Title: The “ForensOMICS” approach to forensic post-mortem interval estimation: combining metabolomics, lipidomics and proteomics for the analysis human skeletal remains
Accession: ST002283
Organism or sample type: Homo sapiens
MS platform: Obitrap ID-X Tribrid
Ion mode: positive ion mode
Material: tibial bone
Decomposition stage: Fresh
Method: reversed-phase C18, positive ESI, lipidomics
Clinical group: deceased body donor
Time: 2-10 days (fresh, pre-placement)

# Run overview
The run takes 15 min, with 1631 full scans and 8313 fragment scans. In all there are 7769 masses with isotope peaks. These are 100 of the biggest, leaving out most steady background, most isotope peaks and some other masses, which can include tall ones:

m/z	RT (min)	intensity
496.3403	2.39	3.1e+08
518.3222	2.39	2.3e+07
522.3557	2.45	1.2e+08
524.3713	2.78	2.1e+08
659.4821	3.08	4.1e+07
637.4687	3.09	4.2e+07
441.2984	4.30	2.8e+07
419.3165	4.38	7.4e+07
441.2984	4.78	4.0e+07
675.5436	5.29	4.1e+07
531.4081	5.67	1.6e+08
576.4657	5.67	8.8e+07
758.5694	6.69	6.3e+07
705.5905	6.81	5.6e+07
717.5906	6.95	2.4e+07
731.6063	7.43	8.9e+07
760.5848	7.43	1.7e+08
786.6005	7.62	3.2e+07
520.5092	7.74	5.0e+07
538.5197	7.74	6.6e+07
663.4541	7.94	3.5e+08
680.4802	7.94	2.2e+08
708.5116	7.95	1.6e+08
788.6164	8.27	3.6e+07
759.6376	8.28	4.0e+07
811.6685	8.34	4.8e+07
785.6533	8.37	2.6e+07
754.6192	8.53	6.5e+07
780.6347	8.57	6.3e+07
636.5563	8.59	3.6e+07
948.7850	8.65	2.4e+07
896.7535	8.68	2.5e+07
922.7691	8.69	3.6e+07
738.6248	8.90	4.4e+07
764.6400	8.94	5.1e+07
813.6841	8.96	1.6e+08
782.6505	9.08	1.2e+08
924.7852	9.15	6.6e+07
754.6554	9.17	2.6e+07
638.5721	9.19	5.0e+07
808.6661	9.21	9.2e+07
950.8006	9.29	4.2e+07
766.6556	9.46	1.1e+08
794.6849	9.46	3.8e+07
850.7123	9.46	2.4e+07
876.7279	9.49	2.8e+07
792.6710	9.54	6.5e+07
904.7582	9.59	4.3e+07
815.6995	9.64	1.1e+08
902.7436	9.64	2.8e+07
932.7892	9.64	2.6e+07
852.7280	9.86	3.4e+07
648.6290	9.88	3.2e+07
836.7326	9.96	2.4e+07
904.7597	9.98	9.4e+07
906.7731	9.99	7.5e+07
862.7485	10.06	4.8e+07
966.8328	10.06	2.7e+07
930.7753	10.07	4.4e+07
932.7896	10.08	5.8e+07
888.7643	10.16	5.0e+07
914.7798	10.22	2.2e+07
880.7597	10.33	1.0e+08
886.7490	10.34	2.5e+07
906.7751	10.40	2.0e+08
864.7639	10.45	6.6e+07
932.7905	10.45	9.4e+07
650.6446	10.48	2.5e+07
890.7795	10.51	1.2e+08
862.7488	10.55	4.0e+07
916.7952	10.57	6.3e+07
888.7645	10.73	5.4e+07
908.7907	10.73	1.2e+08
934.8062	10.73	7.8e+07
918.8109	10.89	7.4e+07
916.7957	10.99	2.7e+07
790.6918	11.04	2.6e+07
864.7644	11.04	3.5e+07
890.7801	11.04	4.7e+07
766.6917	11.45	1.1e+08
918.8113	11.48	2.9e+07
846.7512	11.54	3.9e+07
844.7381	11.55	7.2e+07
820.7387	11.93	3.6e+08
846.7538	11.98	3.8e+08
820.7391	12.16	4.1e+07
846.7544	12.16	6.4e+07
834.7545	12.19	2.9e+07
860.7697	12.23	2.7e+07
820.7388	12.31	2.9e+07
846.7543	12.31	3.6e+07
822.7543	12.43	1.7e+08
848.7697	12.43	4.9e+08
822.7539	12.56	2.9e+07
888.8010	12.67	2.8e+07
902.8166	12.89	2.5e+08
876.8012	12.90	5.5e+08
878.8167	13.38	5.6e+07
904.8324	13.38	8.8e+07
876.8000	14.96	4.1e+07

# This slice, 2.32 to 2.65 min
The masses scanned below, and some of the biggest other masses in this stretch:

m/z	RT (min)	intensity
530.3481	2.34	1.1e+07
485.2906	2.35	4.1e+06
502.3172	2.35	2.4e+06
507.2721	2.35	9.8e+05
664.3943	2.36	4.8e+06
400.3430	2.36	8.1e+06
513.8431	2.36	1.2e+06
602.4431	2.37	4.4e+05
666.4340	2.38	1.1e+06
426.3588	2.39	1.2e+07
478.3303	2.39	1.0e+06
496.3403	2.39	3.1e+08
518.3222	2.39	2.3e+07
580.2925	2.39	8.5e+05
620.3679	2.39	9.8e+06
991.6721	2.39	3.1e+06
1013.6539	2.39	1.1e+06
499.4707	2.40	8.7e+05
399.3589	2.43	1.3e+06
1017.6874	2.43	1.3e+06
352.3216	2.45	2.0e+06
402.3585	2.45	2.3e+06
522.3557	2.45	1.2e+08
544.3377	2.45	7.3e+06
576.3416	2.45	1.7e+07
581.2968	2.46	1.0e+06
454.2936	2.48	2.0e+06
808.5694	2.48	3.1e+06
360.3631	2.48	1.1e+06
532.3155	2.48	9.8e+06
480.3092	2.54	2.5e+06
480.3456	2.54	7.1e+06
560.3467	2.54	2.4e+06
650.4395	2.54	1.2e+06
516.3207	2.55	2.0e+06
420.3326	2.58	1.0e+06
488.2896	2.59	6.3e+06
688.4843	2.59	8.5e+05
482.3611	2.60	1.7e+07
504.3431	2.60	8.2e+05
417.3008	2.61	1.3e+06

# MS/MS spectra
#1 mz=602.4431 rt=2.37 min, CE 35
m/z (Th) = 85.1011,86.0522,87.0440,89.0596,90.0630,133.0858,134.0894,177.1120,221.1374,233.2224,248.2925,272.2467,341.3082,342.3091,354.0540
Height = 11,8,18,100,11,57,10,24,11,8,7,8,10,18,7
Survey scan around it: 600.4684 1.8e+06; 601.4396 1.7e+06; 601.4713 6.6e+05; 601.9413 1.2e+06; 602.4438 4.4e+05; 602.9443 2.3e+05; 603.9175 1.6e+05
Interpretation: Low-mass fragments fit 89.0596 C4H9O2+, 87.0440 C4H7O2+, 85.1011 C6H13+. Possible markers: 89.0596 (polyethylene glycol unit). The spectrum may be mixed.

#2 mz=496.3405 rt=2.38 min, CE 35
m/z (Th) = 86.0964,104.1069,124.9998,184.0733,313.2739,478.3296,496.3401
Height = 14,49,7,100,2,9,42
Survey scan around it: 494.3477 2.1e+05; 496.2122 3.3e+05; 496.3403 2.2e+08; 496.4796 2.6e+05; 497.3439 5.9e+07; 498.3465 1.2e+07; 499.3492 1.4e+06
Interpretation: Level 3: LPC 16:0 | C24H50NO7P | [M+H]+.
Assigned peaks:
- 86.0964 C5H12N+
- 104.1069 C5H14NO+
- 124.9998 C2H6O4P+
- 184.0733 C5H15NO4P+
- 478.3296 C24H49NO6P+ loss of H2O
- 496.3401 C24H51NO7P+ (precursor)

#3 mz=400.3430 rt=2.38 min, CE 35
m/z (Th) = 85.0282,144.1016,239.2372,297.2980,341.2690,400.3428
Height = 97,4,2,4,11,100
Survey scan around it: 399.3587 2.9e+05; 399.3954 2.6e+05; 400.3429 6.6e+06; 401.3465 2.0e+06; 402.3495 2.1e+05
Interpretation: Fragments are those of a acylcarnitine. Mass fits CAR 16:0, C23H45NO4, as [M+H]+.
Assigned peaks:
- 85.0282 C4H5O2+
- 144.1016 C7H14NO2+
- 341.2690 C20H37O4+ loss of C3H9N
- 400.3428 C23H46NO4+ (precursor)

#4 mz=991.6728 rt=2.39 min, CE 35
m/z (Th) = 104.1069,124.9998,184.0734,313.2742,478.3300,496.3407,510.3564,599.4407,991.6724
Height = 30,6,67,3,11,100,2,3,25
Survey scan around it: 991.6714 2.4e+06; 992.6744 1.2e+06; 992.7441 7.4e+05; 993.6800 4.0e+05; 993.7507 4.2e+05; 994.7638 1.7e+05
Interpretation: Appears at about the same time as scan 2, and the two masses fit one molecule, C24H50NO7P, as [M+H]+ there and [2M+H]+ here. That would make the ion C48H101N2O14P2+.
Assigned peaks:
- 104.1069 C5H14NO+
- 124.9998 C2H6O4P+
- 184.0734 C5H15NO4P+
- 991.6724 C48H101N2O14P2+ (precursor)

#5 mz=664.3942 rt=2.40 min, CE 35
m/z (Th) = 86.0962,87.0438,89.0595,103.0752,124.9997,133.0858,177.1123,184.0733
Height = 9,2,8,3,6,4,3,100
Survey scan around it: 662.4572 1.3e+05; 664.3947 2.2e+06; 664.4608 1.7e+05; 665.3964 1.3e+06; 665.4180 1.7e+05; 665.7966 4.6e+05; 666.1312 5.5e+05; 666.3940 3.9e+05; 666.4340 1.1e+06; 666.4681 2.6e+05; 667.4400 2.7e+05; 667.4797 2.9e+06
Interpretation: Lipid: PC 28:7 (C36H58NO8P, [M+H]+).
Assigned peaks:
- 86.0962 C5H12N+
- 124.9997 C2H6O4P+
- 184.0733 C5H15NO4P+

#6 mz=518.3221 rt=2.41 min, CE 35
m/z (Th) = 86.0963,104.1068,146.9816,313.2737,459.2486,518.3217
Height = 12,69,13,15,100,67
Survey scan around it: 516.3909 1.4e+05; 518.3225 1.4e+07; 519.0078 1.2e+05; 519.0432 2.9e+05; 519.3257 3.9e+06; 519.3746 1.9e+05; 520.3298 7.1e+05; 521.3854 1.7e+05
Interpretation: Appears at about the same time as scan 2, and together they fit one molecule, C24H50NO7P, as [M+H]+ there and [M+Na]+ here. C24H50NO7P, seen as [M+Na]+: LPC 16:0.
Assigned peaks:
- 86.0963 C5H12N+
- 104.1068 C5H14NO+
- 146.9816 C2H5NaO4P+
- 313.2737 C19H37O3+
- 459.2486 C21H41NaO7P+ loss of C3H9N
- 518.3217 C24H50NNaO7P+ (precursor)

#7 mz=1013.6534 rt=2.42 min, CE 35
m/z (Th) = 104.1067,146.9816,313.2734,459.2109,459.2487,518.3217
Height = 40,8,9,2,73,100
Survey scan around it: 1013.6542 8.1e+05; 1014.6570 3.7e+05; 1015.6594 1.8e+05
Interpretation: Appears at about the same time as scan 2, and the two masses fit one molecule, C24H50NO7P, as [M+H]+ there and [2M+Na]+ here. The ion is then C48H100N2NaO14P2+.
Assigned peaks:
- 104.1067 C5H14NO+
- 146.9816 C2H5NaO4P+

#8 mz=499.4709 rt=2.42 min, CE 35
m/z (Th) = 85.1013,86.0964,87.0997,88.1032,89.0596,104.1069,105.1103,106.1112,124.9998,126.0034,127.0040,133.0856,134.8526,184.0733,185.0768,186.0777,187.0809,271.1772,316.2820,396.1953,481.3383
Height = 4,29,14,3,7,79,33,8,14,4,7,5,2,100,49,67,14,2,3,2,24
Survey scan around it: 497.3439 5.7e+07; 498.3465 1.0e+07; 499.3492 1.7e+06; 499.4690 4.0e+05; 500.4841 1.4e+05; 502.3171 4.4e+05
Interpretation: Low-mass fragments fit 104.1069 C5H14NO+, 89.0596 C4H9O2+, 86.0964 C5H12N+. Possible markers: 104.1069 (choline). The spectrum may be mixed.

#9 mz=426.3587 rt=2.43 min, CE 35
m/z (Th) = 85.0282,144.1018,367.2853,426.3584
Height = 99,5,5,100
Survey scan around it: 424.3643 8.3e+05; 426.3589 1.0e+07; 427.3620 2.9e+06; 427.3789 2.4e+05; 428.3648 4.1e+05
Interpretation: Ion formula C25H48NO4+; adduct and structure open. (p = 1.00). Likely class: Fatty Acyls.
Assigned peaks:
- 85.0282 C4H5O2+
- 144.1018 C7H14NO2+
- 367.2853 C22H39O4+ loss of C3H9N
- 426.3584 C25H48NO4+ (precursor)

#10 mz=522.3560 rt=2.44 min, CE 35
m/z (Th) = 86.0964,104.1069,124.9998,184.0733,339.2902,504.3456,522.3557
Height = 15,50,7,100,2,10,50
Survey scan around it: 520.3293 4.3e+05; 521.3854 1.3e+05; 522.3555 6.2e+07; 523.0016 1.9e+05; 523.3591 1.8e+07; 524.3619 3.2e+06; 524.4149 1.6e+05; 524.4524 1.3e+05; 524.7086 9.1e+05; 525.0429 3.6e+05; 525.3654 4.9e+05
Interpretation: LPC 18:1, C26H52NO7P, [M+H]+; lysophosphatidylcholine by its class-specific fragments.
Assigned peaks:
- 86.0964 C5H12N+
- 104.1069 C5H14NO+
- 124.9998 C2H6O4P+
- 184.0733 C5H15NO4P+
- 504.3456 C26H51NO6P+ loss of H2O
- 522.3557 C26H53NO7P+ (precursor)

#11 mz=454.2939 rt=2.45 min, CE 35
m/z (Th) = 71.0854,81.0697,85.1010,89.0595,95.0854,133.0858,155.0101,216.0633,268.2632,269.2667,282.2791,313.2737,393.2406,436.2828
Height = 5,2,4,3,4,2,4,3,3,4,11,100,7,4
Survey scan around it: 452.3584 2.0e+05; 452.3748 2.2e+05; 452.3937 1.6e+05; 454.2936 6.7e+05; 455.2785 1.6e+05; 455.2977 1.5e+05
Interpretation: LPE 16:0, C21H44NO7P, [M+H]+; lysophosphatidylethanolamine by its class-specific fragments.
Assigned peaks:
- 71.0854 C5H11+
- 282.2791 C18H36NO+ loss of C3H9O6P
- 313.2737 C19H37O3+ loss of C2H8NO4P
- 393.2406 C19H38O6P+ loss of C2H7NO

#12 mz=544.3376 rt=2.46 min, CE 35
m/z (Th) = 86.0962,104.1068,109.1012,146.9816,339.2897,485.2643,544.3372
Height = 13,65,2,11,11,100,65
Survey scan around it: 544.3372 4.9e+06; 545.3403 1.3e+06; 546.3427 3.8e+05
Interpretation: Comes out with scan 10, and together they fit one molecule, C26H52NO7P, as [M+H]+ there and [M+Na]+ here. C26H52NO7P, seen as [M+Na]+: LPC 18:1. (lysophosphatidylcholine).
Assigned peaks:
- 86.0962 C5H12N+
- 104.1068 C5H14NO+
- 109.1012 C8H13+
- 146.9816 C2H5NaO4P+
- 339.2897 C21H39O3+
- 485.2643 C23H43NaO7P+ loss of C3H9N
- 544.3372 C26H52NNaO7P+ (precursor)

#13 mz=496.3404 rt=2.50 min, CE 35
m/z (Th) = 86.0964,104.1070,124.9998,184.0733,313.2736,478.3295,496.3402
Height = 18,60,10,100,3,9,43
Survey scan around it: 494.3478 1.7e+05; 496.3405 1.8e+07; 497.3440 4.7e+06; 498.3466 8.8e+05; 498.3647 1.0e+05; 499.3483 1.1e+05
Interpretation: Level 3: LPC 16:0 | C24H50NO7P | [M+H]+. Branching and the place of the chain on the backbone are not determined.
Assigned peaks:
- 86.0964 C5H12N+
- 104.1070 C5H14NO+
- 124.9998 C2H6O4P+
- 184.0733 C5H15NO4P+
- 478.3295 C24H49NO6P+ loss of H2O
- 496.3402 C24H51NO7P+ (precursor)

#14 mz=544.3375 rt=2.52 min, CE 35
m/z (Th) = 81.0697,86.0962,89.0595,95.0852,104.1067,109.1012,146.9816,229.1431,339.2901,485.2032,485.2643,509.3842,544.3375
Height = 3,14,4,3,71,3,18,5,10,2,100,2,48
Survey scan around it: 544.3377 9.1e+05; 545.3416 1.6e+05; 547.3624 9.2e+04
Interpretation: Comes out with scan 10, and together they fit one molecule, C26H52NO7P, as [M+H]+ there and [M+Na]+ here. Lipid LPC 18:1 (C26H52NO7P, [M+Na]+), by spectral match. (lysophosphatidylcholine).
Assigned peaks:
- 81.0697 C6H9+
- 86.0962 C5H12N+
- 95.0852 C7H11+
- 104.1067 C5H14NO+
- 109.1012 C8H13+
- 146.9816 C2H5NaO4P+
- 339.2901 C21H39O3+
- 485.2643 C23H43NaO7P+ loss of C3H9N
- 544.3375 C26H52NNaO7P+ (precursor)

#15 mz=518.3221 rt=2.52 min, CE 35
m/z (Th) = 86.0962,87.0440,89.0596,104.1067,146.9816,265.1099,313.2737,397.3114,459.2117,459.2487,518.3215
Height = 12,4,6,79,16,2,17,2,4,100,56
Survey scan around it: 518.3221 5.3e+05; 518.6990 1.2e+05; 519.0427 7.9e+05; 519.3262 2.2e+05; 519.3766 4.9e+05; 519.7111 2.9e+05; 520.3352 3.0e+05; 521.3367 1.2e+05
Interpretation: Appears at about the same time as scan 2, and together they fit one molecule, C24H50NO7P, as [M+H]+ there and [M+Na]+ here. [M+Na]+ of LPC 16:0, C24H50NO7P; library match, given at the level the spectrum supports. Compound class: lysophosphatidylcholine.
Assigned peaks:
- 86.0962 C5H12N+
- 104.1067 C5H14NO+
- 146.9816 C2H5NaO4P+
- 313.2737 C19H37O3+
- 459.2487 C21H41NaO7P+ loss of C3H9N
- 518.3215 C24H50NNaO7P+ (precursor)

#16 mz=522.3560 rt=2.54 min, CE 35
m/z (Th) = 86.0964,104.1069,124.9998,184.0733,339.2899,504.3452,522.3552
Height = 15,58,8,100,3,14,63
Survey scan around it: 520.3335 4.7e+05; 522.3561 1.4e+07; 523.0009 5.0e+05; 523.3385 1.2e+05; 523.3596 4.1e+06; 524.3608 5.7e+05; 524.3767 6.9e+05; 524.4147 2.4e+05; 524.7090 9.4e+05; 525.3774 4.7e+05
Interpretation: LPC 18:1, C26H52NO7P, [M+H]+; lysophosphatidylcholine by its class-specific fragments.
Assigned peaks:
- 86.0964 C5H12N+
- 104.1069 C5H14NO+
- 124.9998 C2H6O4P+
- 184.0733 C5H15NO4P+
- 504.3452 C26H51NO6P+ loss of H2O
- 522.3552 C26H53NO7P+ (precursor)

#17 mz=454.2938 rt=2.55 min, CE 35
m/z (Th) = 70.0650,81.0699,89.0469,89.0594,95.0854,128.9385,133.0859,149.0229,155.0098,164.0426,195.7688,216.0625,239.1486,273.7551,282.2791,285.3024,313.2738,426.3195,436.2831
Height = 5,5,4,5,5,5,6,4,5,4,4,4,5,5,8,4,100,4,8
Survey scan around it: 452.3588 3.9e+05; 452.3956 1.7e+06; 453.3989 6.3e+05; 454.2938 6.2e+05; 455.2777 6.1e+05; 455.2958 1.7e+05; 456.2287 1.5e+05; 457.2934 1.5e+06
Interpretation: [M+H]+ of LPE 16:0, C21H44NO7P (rule-based lipid annotation).
Assigned peaks:
- 70.0650 C4H8N+
- 81.0699 C6H9+
- 89.0594 C4H9O2+
- 95.0854 C7H11+
- 149.0229 C8H5O3+
- 155.0098 C3H8O5P+
- 216.0625 C5H15NO6P+
- 282.2791 C18H36NO+ loss of C3H9O6P
- 313.2738 C19H37O3+ loss of C2H8NO4P
- 436.2831 C21H43NO6P+ loss of H2O

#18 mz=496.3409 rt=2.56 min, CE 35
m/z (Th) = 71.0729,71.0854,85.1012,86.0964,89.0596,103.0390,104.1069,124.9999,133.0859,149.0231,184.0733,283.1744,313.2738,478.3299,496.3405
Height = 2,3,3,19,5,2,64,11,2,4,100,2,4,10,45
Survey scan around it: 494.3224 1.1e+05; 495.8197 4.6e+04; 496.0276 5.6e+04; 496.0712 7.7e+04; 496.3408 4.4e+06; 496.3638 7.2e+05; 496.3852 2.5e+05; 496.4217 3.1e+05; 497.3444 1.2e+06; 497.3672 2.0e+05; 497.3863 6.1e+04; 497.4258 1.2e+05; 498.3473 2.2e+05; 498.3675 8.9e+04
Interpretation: Lipid: LPC 16:0 (C24H50NO7P, [M+H]+).
Assigned peaks:
- 86.0964 C5H12N+
- 104.1069 C5H14NO+
- 124.9999 C2H6O4P+
- 149.0231 C8H5O3+
- 184.0733 C5H15NO4P+
- 478.3299 C24H49NO6P+ loss of H2O
- 496.3405 C24H51NO7P+ (precursor)

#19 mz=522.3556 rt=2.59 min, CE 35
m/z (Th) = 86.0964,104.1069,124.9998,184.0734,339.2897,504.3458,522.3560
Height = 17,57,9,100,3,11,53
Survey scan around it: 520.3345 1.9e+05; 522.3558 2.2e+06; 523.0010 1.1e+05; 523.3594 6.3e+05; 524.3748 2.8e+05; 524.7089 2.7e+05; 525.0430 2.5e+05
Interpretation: lysophosphatidylcholine; LPC 18:1; C26H52NO7P; [M+H]+.
Assigned peaks:
- 86.0964 C5H12N+
- 104.1069 C5H14NO+
- 124.9998 C2H6O4P+
- 184.0734 C5H15NO4P+
- 504.3458 C26H51NO6P+ loss of H2O
- 522.3560 C26H53NO7P+ (precursor)

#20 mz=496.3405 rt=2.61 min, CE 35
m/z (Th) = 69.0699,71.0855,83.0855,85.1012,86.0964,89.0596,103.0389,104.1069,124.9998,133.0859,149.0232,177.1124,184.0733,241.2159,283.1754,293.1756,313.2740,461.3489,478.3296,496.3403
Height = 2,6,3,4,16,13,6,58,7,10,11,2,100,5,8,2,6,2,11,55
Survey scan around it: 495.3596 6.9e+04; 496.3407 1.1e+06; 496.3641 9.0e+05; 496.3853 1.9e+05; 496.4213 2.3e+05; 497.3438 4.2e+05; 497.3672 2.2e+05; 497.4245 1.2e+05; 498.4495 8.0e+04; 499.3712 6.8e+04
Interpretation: C24H50NO7P, [M+H]+: LPC 16:0 or an isomer (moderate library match).
Assigned peaks:
- 86.0964 C5H12N+
- 104.1069 C5H14NO+
- 124.9998 C2H6O4P+
- 184.0733 C5H15NO4P+
- 313.2740 C19H37O3+ loss of C5H14NO4P
- 478.3296 C24H49NO6P+ loss of H2O
- 496.3403 C24H51NO7P+ (precursor)

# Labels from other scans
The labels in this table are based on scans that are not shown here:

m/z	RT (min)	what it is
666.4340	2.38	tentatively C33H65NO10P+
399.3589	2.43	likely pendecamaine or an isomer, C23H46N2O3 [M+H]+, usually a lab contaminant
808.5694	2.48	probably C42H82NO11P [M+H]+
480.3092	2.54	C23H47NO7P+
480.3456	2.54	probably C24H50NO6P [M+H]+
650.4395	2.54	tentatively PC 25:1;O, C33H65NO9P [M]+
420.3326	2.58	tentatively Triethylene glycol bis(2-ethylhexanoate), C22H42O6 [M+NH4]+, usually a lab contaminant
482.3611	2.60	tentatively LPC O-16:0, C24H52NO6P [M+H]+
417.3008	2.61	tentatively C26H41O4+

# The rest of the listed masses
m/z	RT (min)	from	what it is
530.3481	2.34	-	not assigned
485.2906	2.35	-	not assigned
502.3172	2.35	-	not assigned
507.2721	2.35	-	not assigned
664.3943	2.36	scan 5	PC 28:7, C36H58NO8P [M+H]+, though it lies in a PEG-type series
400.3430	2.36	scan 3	CAR 16:0, C23H45NO4 [M+H]+
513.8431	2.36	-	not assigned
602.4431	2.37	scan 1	not assigned
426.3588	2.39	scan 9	C25H48NO4+
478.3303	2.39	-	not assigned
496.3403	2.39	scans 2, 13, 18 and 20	LPC 16:0, C24H50NO7P [M+H]+
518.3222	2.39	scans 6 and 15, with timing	probably [M+Na]+ of the molecule that gives 496.3403 (LPC 16:0)
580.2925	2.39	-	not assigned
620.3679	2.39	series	probably an ethoxylated polymer, one of a series 44.026 Da apart in neutral mass
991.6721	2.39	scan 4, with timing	probably [2M+H]+ of the molecule that gives 496.3403 (LPC 16:0)
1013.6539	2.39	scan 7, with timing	probably [2M+Na]+ of the molecule that gives 496.3403 (LPC 16:0)
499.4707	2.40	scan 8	not assigned
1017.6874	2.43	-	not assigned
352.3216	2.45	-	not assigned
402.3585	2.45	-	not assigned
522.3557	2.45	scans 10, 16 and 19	LPC 18:1, C26H52NO7P [M+H]+
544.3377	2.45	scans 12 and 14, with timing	probably [M+Na]+ of the molecule that gives 522.3557 (LPC 18:1)
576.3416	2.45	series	probably an ethoxylated polymer, one of a series 44.026 Da apart in neutral mass
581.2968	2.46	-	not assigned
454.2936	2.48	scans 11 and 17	LPE 16:0, C21H44NO7P [M+H]+
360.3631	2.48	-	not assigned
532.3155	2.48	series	probably an ethoxylated polymer, one of a series 44.026 Da apart in neutral mass
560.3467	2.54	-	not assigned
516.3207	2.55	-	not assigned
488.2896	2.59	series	probably an ethoxylated polymer, one of a series 44.026 Da apart in neutral mass
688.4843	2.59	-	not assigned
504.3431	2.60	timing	probably [M+Na]+ of the molecule that gives 482.3611 (tentatively LPC O-16:0)

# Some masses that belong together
- At 2.39 min, 4 masses probably come from one molecule, LPC 16:0 (C24H50NO7P): 496.3403 [M+H]+, 518.3222 [M+Na]+, 991.6721 [2M+H]+ and 1013.6539 [2M+Na]+.
- At 2.45 min, 2 masses probably come from one molecule, LPC 18:1 (C26H52NO7P): 522.3557 [M+H]+ and 544.3377 [M+Na]+.
- At 2.60 min, 2 masses probably come from one molecule, tentatively LPC O-16:0 (C24H52NO6P): 482.3611 [M+H]+ and 504.3431 [M+Na]+.